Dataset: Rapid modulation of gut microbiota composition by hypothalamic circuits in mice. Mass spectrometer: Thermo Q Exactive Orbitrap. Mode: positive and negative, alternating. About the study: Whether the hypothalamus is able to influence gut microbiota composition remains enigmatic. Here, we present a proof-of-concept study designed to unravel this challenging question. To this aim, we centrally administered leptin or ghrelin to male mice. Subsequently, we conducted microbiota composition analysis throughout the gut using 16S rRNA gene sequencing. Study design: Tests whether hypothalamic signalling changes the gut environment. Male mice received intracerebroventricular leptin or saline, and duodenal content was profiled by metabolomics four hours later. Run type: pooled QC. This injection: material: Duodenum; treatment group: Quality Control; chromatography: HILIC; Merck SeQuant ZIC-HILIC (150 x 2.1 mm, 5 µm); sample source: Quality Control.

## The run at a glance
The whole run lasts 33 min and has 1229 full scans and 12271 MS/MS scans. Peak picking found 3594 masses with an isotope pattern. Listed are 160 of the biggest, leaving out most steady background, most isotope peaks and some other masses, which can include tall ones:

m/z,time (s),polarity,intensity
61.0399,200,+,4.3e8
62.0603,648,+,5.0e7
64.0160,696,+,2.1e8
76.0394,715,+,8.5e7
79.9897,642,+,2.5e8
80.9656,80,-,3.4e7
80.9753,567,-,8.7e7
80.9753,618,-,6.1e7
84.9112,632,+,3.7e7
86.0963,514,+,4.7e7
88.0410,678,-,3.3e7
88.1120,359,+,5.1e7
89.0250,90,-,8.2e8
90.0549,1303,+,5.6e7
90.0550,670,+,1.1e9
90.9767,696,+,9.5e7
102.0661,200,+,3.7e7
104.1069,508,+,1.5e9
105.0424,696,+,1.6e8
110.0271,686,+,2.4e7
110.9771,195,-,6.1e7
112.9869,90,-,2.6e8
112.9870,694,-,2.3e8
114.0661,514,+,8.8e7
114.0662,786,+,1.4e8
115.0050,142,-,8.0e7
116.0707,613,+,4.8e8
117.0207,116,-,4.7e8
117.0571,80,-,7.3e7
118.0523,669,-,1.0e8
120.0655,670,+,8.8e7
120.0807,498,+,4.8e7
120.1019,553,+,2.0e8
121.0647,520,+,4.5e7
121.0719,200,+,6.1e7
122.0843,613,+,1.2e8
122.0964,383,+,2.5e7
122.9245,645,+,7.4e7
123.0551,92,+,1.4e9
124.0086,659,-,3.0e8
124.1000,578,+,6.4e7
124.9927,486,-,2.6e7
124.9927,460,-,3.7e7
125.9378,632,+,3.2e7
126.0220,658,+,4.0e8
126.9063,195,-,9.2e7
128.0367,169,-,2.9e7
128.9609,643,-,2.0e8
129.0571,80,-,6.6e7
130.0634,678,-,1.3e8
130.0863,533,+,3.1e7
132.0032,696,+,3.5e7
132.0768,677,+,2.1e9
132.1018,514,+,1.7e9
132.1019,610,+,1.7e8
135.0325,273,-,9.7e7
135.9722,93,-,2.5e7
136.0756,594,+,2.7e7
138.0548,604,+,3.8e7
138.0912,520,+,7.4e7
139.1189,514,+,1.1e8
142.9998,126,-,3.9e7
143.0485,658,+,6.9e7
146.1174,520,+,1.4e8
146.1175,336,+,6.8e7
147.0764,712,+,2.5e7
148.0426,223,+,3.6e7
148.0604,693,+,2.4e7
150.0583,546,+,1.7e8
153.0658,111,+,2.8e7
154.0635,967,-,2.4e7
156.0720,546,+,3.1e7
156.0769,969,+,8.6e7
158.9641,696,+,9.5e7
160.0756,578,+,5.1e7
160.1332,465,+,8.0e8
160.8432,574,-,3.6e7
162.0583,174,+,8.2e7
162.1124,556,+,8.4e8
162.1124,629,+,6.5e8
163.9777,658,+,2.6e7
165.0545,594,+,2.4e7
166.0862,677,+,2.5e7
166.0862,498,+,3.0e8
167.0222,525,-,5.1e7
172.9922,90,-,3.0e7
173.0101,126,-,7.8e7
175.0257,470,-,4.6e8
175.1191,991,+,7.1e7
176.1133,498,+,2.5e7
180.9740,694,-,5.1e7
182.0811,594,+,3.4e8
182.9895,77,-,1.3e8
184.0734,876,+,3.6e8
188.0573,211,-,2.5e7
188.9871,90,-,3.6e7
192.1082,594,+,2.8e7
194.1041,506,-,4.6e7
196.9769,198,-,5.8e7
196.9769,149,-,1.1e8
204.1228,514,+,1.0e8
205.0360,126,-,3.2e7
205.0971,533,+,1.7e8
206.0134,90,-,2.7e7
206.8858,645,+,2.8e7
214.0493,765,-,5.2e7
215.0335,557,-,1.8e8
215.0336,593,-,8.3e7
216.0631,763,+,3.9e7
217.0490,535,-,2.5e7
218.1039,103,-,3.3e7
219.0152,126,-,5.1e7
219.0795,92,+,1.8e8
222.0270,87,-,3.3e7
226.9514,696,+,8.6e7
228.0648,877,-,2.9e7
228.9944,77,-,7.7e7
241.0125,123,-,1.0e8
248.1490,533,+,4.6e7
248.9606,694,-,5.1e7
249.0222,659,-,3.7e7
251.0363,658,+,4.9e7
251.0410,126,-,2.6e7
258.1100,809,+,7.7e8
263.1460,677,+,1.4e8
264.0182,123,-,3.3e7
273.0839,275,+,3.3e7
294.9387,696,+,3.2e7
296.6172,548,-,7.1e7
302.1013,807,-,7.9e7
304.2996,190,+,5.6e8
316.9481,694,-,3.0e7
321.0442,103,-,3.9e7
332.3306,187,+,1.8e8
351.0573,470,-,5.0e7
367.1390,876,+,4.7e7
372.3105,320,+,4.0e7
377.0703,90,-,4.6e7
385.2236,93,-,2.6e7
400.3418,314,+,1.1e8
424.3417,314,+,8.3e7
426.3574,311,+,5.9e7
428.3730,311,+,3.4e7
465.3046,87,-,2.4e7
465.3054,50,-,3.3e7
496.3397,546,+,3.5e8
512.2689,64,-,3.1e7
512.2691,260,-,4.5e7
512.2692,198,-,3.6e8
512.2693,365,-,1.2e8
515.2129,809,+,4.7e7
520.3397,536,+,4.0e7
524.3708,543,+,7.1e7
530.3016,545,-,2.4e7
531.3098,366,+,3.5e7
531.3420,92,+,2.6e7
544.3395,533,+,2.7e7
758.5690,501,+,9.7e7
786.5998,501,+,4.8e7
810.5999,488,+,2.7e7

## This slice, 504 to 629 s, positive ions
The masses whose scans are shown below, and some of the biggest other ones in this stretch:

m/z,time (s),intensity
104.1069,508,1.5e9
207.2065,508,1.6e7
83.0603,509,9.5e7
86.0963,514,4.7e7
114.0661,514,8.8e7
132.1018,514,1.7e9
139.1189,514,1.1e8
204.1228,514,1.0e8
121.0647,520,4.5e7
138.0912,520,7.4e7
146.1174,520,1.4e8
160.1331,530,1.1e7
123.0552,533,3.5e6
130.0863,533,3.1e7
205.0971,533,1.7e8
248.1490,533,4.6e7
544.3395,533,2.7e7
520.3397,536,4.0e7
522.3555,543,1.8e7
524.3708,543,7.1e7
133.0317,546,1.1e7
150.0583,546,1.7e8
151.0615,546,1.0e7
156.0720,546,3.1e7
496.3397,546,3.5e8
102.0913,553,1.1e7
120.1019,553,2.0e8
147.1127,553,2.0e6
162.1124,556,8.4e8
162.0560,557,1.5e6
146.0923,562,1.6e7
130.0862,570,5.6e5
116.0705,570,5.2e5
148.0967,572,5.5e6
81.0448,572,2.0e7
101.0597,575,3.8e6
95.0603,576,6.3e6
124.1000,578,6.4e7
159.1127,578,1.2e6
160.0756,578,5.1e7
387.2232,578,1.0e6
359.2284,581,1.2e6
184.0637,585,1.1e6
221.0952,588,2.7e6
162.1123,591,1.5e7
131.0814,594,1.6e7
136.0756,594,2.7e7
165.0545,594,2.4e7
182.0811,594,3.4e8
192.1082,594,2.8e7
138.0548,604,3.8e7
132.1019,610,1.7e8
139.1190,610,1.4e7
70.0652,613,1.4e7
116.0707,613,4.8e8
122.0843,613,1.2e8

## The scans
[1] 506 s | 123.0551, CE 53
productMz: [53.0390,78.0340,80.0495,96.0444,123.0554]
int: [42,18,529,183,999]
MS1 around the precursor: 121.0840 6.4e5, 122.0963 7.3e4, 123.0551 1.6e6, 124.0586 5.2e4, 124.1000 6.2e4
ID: Likely Nicotinamide, NC(=O)c1cccnc1 or a close isomer (C6H6N2O, [M+H]+). (p = 0.72). Class: Pyridines and derivatives.
Peak assignments:
  m/z 123.0554 C6H7N2O+ precursor
  m/z 96.0444 C5H6NO+ loss of HCN
  m/z 80.0495 C5H6N+ loss of HNCO
  m/z 53.0390 C4H5+ loss of C2H2N2O
Possible structures for C6H6N2O [M+H]+ (probability):
  Nicotinamide, NC(=O)c1cccnc1, p=0.46
  none of these, p=0.54

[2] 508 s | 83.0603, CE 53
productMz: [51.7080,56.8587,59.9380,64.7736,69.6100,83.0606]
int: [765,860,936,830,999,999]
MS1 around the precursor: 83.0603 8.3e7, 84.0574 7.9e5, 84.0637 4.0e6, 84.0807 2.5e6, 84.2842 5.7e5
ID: Ion formula C4H7N2+; adduct and structure open. A better scan would help confirm this. Much of the strong signal is not assigned to this ion.

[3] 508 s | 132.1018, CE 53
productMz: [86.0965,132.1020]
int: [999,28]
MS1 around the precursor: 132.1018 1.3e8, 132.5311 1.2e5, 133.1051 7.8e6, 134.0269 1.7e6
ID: Likely formula C6H13NO2 ([M+H]+, ion C6H14NO2+). (p = 0.73). Class: Carboxylic acids and derivatives. A better scan would help confirm this.
Peak assignments:
  m/z 132.1020 C6H14NO2+ precursor
  m/z 86.0965 C5H12N+ loss of CH2O2
Possible structures for C6H13NO2 [M+H]+ (probability):
  Leucine, CC(C)CC(N)C(=O)O, p=0.25
  Isoleucine, CCC(C)C(N)C(=O)O, p=0.05
  none of these, p=0.70

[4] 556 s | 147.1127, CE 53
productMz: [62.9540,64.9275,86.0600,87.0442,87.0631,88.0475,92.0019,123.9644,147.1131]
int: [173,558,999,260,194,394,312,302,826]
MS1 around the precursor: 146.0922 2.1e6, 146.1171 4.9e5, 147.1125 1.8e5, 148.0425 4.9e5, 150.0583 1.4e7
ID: Ion formula C6H15N2O2+; adduct and structure open.

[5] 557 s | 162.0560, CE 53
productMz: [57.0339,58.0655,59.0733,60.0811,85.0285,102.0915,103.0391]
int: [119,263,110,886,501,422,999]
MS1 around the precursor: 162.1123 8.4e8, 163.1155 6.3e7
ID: No confident match or formula. The spectrum may be mixed.

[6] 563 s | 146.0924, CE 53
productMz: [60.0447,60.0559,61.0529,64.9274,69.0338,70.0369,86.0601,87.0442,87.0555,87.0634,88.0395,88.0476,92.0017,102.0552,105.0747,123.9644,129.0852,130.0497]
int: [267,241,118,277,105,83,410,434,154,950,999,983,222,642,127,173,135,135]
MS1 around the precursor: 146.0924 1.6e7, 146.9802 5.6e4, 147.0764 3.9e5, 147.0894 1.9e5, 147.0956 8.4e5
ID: Likely formula C5H11N3O2 ([M+H]+, ion C5H12N3O2+). (p = 0.93).
Peak assignments:
  m/z 102.0552 C4H8NO2+ loss of CH4N2
  m/z 88.0395 C3H6NO2+ loss of C2H6N2
  m/z 87.0555 C3H7N2O+ loss of C2H5NO
  m/z 87.0442 C4H7O2+ loss of CH5N3
  m/z 86.0601 C4H8NO+ loss of CH4N2O
  m/z 69.0338 C4H5O+ loss of CH7N3O
  m/z 60.0447 C2H6NO+ loss of C3H6N2O
Possible structures for C5H11N3O2 [M+H]+ (probability):
  4-guanidinobutanoic acid, NC(N)=NCCCC(=O)O, p=0.15
  none of these, p=0.85

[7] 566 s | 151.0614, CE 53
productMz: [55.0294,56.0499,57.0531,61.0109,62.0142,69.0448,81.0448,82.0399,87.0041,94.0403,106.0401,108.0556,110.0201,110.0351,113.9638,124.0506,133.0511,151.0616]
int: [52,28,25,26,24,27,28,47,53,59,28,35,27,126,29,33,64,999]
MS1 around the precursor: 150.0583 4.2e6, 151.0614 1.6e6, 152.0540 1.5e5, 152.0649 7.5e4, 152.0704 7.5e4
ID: Ion formula C6H7N4O+; adduct and structure open. (p = 1.00). Class: Imidazopyrimidines.
Peak assignments:
  m/z 151.0616 C6H7N4O+ precursor
  m/z 133.0511 C6H5N4+ loss of H2O
  m/z 124.0506 C5H6N3O+ loss of HCN
  m/z 110.0351 C4H4N3O+ loss of C2H3N
  m/z 108.0556 C5H6N3+ loss of HNCO
  m/z 106.0401 C5H4N3+ loss of CH3NO
  m/z 94.0403 C4H4N3+ loss of C2H3NO
  m/z 82.0399 C3H4N3+ loss of C3H3NO
  m/z 81.0448 C4H5N2+ loss of C2H2N2O
  m/z 69.0448 C3H5N2+ loss of C3H2N2O
  m/z 56.0499 C3H6N+ loss of C3HN3O
  m/z 55.0294 C2H3N2+ loss of C4H4N2O

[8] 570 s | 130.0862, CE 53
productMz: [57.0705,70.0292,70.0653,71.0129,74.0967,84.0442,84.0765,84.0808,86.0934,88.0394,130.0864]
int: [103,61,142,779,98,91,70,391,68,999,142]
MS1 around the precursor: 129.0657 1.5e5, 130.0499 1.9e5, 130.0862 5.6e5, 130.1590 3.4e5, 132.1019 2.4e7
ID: Likely formula C6H11NO2 ([M+H]+, ion C6H12NO2+). (p = 0.92).
Peak assignments:
  m/z 130.0864 C6H12NO2+ precursor
  m/z 88.0394 C3H6NO2+ loss of C3H6
  m/z 84.0808 C5H10N+ loss of CH2O2
  m/z 84.0442 C4H6NO+ loss of C2H6O
  m/z 74.0967 C4H12N+ loss of C2O2
  m/z 71.0129 C3H3O2+ loss of C3H9N
  m/z 70.0653 C4H8N+ loss of C2H4O2
  m/z 70.0292 C3H4NO+ loss of C3H8O
  m/z 57.0705 C4H9+ loss of C2H3NO2
Possible structures for C6H11NO2 [M+H]+ (probability):
  CC(C)NC(=O)C=CO (in silico), p=0.09
  3-propoxyprop-2-enamide, CCCOC=CC(N)=O, p=0.03
  3-hydroxy-N-propylprop-2-enamide, CCCNC(=O)C=CO, p=0.03
  none of these, p=0.85

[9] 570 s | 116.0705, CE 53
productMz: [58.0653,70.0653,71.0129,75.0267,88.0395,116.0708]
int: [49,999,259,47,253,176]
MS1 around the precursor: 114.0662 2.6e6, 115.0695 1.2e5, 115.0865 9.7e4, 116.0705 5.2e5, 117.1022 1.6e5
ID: Likely formula C5H9NO2 ([M+H]+, ion C5H10NO2+). (p = 0.88). Class: Carboxylic acids and derivatives.
Peak assignments:
  m/z 116.0708 C5H10NO2+ precursor
  m/z 88.0395 C3H6NO2+ loss of C2H4
  m/z 71.0129 C3H3O2+ loss of C2H7N
  m/z 70.0653 C4H8N+ loss of CH2O2
  m/z 58.0653 C3H8N+ loss of C2H2O2
Possible structures for C5H9NO2 [M+H]+ (probability):
  Proline, O=C(O)C1CCCN1, p=0.41
  none of these, p=0.59

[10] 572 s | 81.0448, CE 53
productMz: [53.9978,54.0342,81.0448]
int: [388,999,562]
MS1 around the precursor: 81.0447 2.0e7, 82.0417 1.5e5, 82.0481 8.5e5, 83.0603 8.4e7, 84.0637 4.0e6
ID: Likely formula C4H4N2 ([M+H]+, ion C4H5N2+). (p = 0.91).
Peak assignments:
  m/z 81.0448 C4H5N2+ precursor
  m/z 54.0342 C3H4N+ loss of HCN
Possible structures for C4H4N2 [M+H]+ (probability):
  Pyrimidine, c1cncnc1, p=0.37
  Pyrazine, c1cnccn1, p=0.16
  Pyridazine, c1ccnnc1, p=0.08
  none of these, p=0.39

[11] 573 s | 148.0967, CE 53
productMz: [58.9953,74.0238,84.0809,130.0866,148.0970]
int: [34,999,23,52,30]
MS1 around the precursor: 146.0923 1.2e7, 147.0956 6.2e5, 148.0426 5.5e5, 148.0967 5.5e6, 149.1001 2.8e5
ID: Ion formula C6H14NO3+; adduct and structure open. (p = 1.00). Class: Carboxylic acids and derivatives.
Peak assignments:
  m/z 148.0970 C6H14NO3+ precursor
  m/z 130.0866 C6H12NO2+ loss of H2O
  m/z 74.0238 C2H4NO2+ loss of C4H10O

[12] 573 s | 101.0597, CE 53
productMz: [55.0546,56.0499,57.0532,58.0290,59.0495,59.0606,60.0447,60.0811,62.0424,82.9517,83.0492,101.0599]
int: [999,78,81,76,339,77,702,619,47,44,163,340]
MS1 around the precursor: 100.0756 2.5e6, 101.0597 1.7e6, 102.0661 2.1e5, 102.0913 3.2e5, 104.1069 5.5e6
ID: Likely formula C5H8O2 ([M+H]+, ion C5H9O2+). (p = 0.99).
Peak assignments:
  m/z 101.0599 C5H9O2+ precursor
  m/z 83.0492 C5H7O+ loss of H2O
  m/z 59.0495 C3H7O+ loss of C2H2O
  m/z 55.0546 C4H7+ loss of CH2O2
Possible structures for C5H8O2 [M+H]+ (probability):
  5-valerolactone, O=C1CCCCO1, p=0.38
  4-pentenoic acid, C=CCCC(=O)O, p=0.12
  Gamma-Valerolactone, CC1CCC(=O)O1, p=0.07
  none of these, p=0.43

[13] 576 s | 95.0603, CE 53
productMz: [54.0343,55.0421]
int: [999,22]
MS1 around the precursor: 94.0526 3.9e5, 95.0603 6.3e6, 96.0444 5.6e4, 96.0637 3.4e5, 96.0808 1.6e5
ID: Ion formula C5H7N2+; adduct and structure open. May be an in-source fragment. (p = 1.00).
Peak assignments:
  m/z 54.0343 C3H4N+ loss of C2H3N

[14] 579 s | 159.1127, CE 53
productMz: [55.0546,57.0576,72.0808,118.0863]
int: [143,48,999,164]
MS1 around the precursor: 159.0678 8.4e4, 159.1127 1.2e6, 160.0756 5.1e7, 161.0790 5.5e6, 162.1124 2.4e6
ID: Likely formula C7H14N2O2 ([M+H]+, ion C7H15N2O2+). (p = 0.98). Class: Carboxylic acids and derivatives.
Peak assignments:
  m/z 118.0863 C5H12NO2+ loss of C2H3N
  m/z 72.0808 C4H10N+ loss of C3H5NO2
  m/z 55.0546 C4H7+
Possible structures for C7H14N2O2 [M+H]+ (probability):
  C=C(N)NC(C(=O)O)C(C)C (in silico), p=0.15
  none of these, p=0.85

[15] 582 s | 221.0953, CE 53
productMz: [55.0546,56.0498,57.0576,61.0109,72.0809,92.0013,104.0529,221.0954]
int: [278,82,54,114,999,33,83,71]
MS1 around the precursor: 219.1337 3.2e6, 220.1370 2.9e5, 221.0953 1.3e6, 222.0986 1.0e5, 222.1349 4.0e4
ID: Likely formula C8H16N2O3S ([M+H]+, ion C8H17N2O3S+). (p = 1.00). Class: Carboxylic acids and derivatives.
Peak assignments:
  m/z 221.0954 C8H17N2O3S+ precursor
  m/z 104.0529 C4H10NS+
  m/z 72.0809 C4H10N+
  m/z 61.0109 C2H5S+
  m/z 56.0498 C3H6N+
  m/z 55.0546 C4H7+
Possible structures for C8H16N2O3S [M+H]+ (probability):
  Val-Cys, CC(C)C(N)C(=O)NC(CS)C(=O)O, p=0.20
  none of these, p=0.80

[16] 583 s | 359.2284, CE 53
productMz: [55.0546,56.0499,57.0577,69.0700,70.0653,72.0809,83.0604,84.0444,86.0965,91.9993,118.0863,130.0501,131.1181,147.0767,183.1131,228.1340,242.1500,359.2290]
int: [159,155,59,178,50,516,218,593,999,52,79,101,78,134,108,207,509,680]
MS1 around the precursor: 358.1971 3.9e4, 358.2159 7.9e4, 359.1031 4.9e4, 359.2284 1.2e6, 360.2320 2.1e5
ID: Likely formula C16H30N4O5 ([M+H]+, ion C16H31N4O5+). (p = 0.99). Class: Carboxylic acids and derivatives.
Peak assignments:
  m/z 359.2290 C16H31N4O5+ precursor
  m/z 242.1500 C11H20N3O3+
  m/z 228.1340 C10H18N3O3+
  m/z 183.1131 C9H15N2O2+
  m/z 147.0767 C5H11N2O3+
  m/z 131.1181 C6H15N2O+
  m/z 130.0501 C5H8NO3+
  m/z 118.0863 C5H12NO2+
  m/z 86.0965 C5H12N+
  m/z 84.0444 C4H6NO+
  m/z 83.0604 C4H7N2+
  m/z 72.0809 C4H10N+
  m/z 70.0653 C4H8N+
  m/z 69.0700 C5H9+
  m/z 56.0499 C3H6N+
  m/z 55.0546 C4H7+
Possible structures for C16H30N4O5 [M+H]+ (probability):
  Ile-Gln-Val, CCC(C)C(N)C(=O)NC(CCC(N)=O)C(=O)NC(C(=O)O)C(C)C, p=0.49
  none of these, p=0.51

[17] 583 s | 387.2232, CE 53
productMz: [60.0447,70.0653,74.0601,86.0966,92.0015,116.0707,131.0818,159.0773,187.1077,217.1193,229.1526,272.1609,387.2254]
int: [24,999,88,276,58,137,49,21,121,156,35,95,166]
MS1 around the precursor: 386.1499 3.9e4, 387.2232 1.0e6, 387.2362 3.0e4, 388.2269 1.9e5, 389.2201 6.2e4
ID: Likely formula C17H30N4O6 ([M+H]+, ion C17H31N4O6+). (p = 0.98). Class: Polypeptides.
Peak assignments:
  m/z 387.2254 C17H31N4O6+ precursor
  m/z 272.1609 C12H22N3O4+
  m/z 217.1193 C9H17N2O4+
  m/z 187.1077 C8H15N2O3+
  m/z 131.0818 C5H11N2O2+
  m/z 116.0707 C5H10NO2+
  m/z 86.0966 C5H12N+
  m/z 74.0601 C3H8NO+
  m/z 70.0653 C4H8N+

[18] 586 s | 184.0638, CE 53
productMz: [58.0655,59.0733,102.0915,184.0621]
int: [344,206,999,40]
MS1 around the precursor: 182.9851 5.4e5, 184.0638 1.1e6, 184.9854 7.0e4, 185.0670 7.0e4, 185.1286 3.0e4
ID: Ion formula C5H14NO4S+; adduct and structure open. (p = 0.99). Class: Organic sulfonic acids and derivatives.
Peak assignments:
  m/z 184.0621 C5H14NO4S+ precursor
  m/z 102.0915 C5H12NO+ loss of H2O3S
  m/z 58.0655 C3H8N+
Possible structures for C5H14NO4S [M+H]+ (probability):
  (2-hydroxy-2-sulfoethyl)-trimethylazanium, C[N+](C)(C)CC(O)S(=O)(=O)O, p=0.46
  none of these, p=0.54

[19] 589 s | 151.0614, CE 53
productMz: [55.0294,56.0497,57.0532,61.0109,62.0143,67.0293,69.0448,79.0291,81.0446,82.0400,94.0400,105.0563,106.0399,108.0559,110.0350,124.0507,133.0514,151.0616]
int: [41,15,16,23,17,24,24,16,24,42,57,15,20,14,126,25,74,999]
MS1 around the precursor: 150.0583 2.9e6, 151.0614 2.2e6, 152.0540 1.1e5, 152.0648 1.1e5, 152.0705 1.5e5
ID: Ion formula C6H7N4O+; adduct and structure open. (p = 1.00). Class: Imidazopyrimidines.
Peak assignments:
  m/z 151.0616 C6H7N4O+ precursor
  m/z 133.0514 C6H5N4+ loss of H2O
  m/z 124.0507 C5H6N3O+ loss of HCN
  m/z 110.0350 C4H4N3O+ loss of C2H3N
  m/z 108.0559 C5H6N3+ loss of HNCO
  m/z 106.0399 C5H4N3+ loss of CH3NO
  m/z 94.0400 C4H4N3+ loss of C2H3NO
  m/z 82.0400 C3H4N3+ loss of C3H3NO
  m/z 81.0446 C4H5N2+ loss of C2H2N2O
  m/z 79.0291 C4H3N2+ loss of C2H4N2O
  m/z 69.0448 C3H5N2+ loss of C3H2N2O
  m/z 67.0293 C3H3N2+ loss of C3H4N2O
  m/z 56.0497 C3H6N+ loss of C3HN3O
  m/z 55.0294 C2H3N2+ loss of C4H4N2O

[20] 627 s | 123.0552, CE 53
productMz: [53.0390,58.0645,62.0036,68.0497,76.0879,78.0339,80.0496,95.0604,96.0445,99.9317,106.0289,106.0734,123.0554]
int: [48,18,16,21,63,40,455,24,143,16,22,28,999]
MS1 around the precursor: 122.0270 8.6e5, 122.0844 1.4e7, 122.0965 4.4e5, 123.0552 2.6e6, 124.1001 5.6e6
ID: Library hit: Nicotinamide; C6H6N2O; [M+H]+; O=C(N)c1cccnc1. (Organoheterocyclic compounds / Pyridines and derivatives).
Peak assignments:
  m/z 123.0554 C6H7N2O+ precursor
  m/z 106.0289 C6H4NO+ loss of NH3
  m/z 96.0445 C5H6NO+ loss of HCN
  m/z 80.0496 C5H6N+ loss of HNCO
  m/z 78.0339 C5H4N+ loss of CH3NO
  m/z 68.0497 C4H6N+ loss of C2HNO
  m/z 53.0390 C4H5+ loss of C2H2N2O

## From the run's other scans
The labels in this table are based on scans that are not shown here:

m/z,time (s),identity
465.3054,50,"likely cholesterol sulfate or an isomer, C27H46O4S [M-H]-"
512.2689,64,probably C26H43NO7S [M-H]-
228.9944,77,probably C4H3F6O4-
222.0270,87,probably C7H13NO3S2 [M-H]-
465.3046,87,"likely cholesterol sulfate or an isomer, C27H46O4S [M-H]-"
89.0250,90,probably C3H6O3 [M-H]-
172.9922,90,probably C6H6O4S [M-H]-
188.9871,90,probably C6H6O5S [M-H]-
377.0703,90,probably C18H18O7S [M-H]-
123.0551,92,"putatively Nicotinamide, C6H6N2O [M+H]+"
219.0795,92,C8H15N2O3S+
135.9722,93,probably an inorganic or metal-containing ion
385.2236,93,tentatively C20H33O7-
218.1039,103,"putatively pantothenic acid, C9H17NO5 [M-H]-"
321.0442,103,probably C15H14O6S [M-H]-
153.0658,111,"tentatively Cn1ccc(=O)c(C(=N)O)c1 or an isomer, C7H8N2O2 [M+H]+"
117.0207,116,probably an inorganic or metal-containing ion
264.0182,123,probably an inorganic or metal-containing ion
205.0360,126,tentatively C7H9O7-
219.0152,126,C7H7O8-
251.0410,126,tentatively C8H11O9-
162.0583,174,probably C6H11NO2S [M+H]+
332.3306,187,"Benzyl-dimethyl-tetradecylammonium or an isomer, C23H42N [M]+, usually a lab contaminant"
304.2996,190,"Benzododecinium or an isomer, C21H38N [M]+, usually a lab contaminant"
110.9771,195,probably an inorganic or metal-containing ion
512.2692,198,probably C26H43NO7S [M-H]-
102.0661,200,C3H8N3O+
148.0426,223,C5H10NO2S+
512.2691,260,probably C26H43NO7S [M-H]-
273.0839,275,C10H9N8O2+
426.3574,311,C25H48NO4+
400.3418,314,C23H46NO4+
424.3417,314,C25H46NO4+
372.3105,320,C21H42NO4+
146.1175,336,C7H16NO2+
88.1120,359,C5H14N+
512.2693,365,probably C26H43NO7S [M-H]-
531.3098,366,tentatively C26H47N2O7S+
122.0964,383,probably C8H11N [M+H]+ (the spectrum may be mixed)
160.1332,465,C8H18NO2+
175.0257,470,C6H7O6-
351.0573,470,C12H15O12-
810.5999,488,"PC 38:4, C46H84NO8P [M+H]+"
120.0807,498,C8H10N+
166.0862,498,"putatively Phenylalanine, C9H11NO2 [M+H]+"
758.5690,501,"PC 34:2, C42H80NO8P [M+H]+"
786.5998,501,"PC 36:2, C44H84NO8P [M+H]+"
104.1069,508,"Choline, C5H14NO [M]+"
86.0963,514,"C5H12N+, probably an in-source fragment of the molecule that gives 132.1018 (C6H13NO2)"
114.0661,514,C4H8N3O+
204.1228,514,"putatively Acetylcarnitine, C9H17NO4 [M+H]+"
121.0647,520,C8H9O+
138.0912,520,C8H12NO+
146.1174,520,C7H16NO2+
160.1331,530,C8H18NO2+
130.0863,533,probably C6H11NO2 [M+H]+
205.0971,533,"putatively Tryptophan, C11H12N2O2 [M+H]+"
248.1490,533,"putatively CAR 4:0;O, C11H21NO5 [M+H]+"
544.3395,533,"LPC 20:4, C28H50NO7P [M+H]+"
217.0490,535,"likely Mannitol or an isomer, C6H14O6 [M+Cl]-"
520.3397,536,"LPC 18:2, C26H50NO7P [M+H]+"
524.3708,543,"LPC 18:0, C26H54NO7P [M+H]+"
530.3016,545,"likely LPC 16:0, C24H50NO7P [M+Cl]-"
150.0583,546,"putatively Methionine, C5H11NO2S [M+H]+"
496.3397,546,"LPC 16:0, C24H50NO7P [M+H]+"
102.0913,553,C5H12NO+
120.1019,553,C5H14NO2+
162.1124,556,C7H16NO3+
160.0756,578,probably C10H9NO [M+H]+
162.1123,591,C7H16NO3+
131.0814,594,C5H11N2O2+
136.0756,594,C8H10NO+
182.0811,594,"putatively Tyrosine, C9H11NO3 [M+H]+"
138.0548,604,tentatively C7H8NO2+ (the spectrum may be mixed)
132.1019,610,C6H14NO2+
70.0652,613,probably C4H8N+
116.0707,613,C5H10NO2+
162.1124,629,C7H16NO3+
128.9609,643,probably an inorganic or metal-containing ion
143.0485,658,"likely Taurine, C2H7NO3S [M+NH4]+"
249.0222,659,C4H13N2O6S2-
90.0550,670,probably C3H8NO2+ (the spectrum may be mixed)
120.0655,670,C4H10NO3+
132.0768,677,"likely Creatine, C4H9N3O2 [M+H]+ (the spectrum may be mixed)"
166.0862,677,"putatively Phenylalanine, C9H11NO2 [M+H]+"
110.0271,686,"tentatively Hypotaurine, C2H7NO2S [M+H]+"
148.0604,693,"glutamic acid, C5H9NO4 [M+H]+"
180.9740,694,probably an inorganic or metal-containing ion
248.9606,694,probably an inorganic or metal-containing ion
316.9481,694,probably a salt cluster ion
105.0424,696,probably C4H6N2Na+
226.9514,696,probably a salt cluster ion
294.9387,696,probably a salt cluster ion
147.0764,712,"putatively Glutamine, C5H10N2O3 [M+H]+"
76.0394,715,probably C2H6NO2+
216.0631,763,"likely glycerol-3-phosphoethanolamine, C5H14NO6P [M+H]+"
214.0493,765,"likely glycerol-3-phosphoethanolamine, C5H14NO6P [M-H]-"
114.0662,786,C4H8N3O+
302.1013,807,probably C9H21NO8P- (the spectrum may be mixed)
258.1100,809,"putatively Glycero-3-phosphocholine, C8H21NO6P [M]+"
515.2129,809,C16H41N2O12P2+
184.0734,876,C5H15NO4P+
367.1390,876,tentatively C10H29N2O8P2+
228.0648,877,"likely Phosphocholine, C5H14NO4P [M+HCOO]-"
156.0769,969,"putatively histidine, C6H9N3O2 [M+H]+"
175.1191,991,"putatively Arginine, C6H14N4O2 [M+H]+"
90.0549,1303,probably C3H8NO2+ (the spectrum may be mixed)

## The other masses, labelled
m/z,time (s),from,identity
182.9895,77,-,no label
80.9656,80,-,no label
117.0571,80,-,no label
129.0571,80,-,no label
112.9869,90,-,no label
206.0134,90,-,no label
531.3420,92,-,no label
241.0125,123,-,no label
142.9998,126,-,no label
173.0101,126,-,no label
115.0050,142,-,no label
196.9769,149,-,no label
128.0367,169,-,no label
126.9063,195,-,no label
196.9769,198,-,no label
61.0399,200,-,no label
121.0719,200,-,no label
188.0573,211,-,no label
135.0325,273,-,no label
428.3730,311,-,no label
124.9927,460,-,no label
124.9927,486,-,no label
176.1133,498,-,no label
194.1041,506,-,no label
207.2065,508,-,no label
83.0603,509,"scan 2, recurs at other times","probably C4H7N2+ (the spectrum may be mixed) (perhaps background, or a peak's tail)"
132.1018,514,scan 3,probably C6H13NO2 [M+H]+
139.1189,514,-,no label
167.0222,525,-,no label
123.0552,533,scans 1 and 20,"likely Nicotinamide or an isomer, C6H6N2O [M+H]+"
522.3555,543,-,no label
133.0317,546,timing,probably [M+H-NH3]+ of the molecule that gives 150.0583 (putatively Methionine)
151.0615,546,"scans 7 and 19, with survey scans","probably an isotope peak of 150.0583, and not the ion that its scan alone suggests"
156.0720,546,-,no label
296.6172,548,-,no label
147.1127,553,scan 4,probably C6H15N2O2+
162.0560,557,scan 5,no label
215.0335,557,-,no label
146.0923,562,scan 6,probably C5H11N3O2 [M+H]+
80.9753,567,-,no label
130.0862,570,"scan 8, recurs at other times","probably C6H11NO2 [M+H]+ (perhaps background, or a peak's tail)"
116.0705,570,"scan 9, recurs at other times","probably C5H9NO2 [M+H]+ (perhaps background, or a peak's tail)"
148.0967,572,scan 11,C6H14NO3+
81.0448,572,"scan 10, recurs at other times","probably C4H4N2 [M+H]+ (perhaps background, or a peak's tail)"
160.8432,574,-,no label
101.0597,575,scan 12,probably C5H8O2 [M+H]+
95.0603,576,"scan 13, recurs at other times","C5H7N2+ (perhaps background, or a peak's tail)"
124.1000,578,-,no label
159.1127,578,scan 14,probably C7H14N2O2 [M+H]+
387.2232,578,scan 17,probably C17H30N4O6 [M+H]+
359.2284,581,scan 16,probably C16H30N4O5 [M+H]+
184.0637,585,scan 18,C5H14NO4S+
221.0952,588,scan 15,probably C8H16N2O3S [M+H]+
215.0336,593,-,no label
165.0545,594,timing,probably [M+H-NH3]+ of the molecule that gives 182.0811 (putatively Tyrosine)
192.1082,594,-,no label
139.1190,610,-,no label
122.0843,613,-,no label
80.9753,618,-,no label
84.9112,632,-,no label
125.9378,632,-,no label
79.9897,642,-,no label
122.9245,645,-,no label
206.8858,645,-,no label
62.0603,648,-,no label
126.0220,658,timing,probably [M+H]+ of the molecule that gives 143.0485 (likely Taurine)
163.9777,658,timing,probably [M+K]+ of the molecule that gives 143.0485 (likely Taurine)
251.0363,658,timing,probably [2M+H]+ of the molecule that gives 143.0485 (likely Taurine)
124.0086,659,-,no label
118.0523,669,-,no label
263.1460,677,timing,probably [2M+H]+ of the molecule that gives 132.0768 (likely Creatine)
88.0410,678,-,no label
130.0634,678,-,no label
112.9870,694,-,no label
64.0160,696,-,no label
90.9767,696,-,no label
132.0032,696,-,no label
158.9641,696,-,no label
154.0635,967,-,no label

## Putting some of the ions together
- At 514 s, 2 masses probably come from one molecule, C6H13NO2: 132.1018 [M+H]+ and 86.0963 fragment.
- At 546 s, 2 masses probably come from one molecule, putatively Methionine (C5H11NO2S): 150.0583 [M+H]+ and 133.0317 [M+H-NH3]+.
- At 594 s, 2 masses probably come from one molecule, putatively Tyrosine (C9H11NO3): 182.0811 [M+H]+ and 165.0545 [M+H-NH3]+.
- At 658 s, 4 masses probably come from one molecule, likely Taurine (C2H7NO3S): 143.0485 [M+NH4]+, 126.0220 [M+H]+, 163.9777 [M+K]+ and 251.0363 [2M+H]+.
- At 677 s, 2 masses probably come from one molecule, likely Creatine (C4H9N3O2): 132.0768 [M+H]+ and 263.1460 [2M+H]+.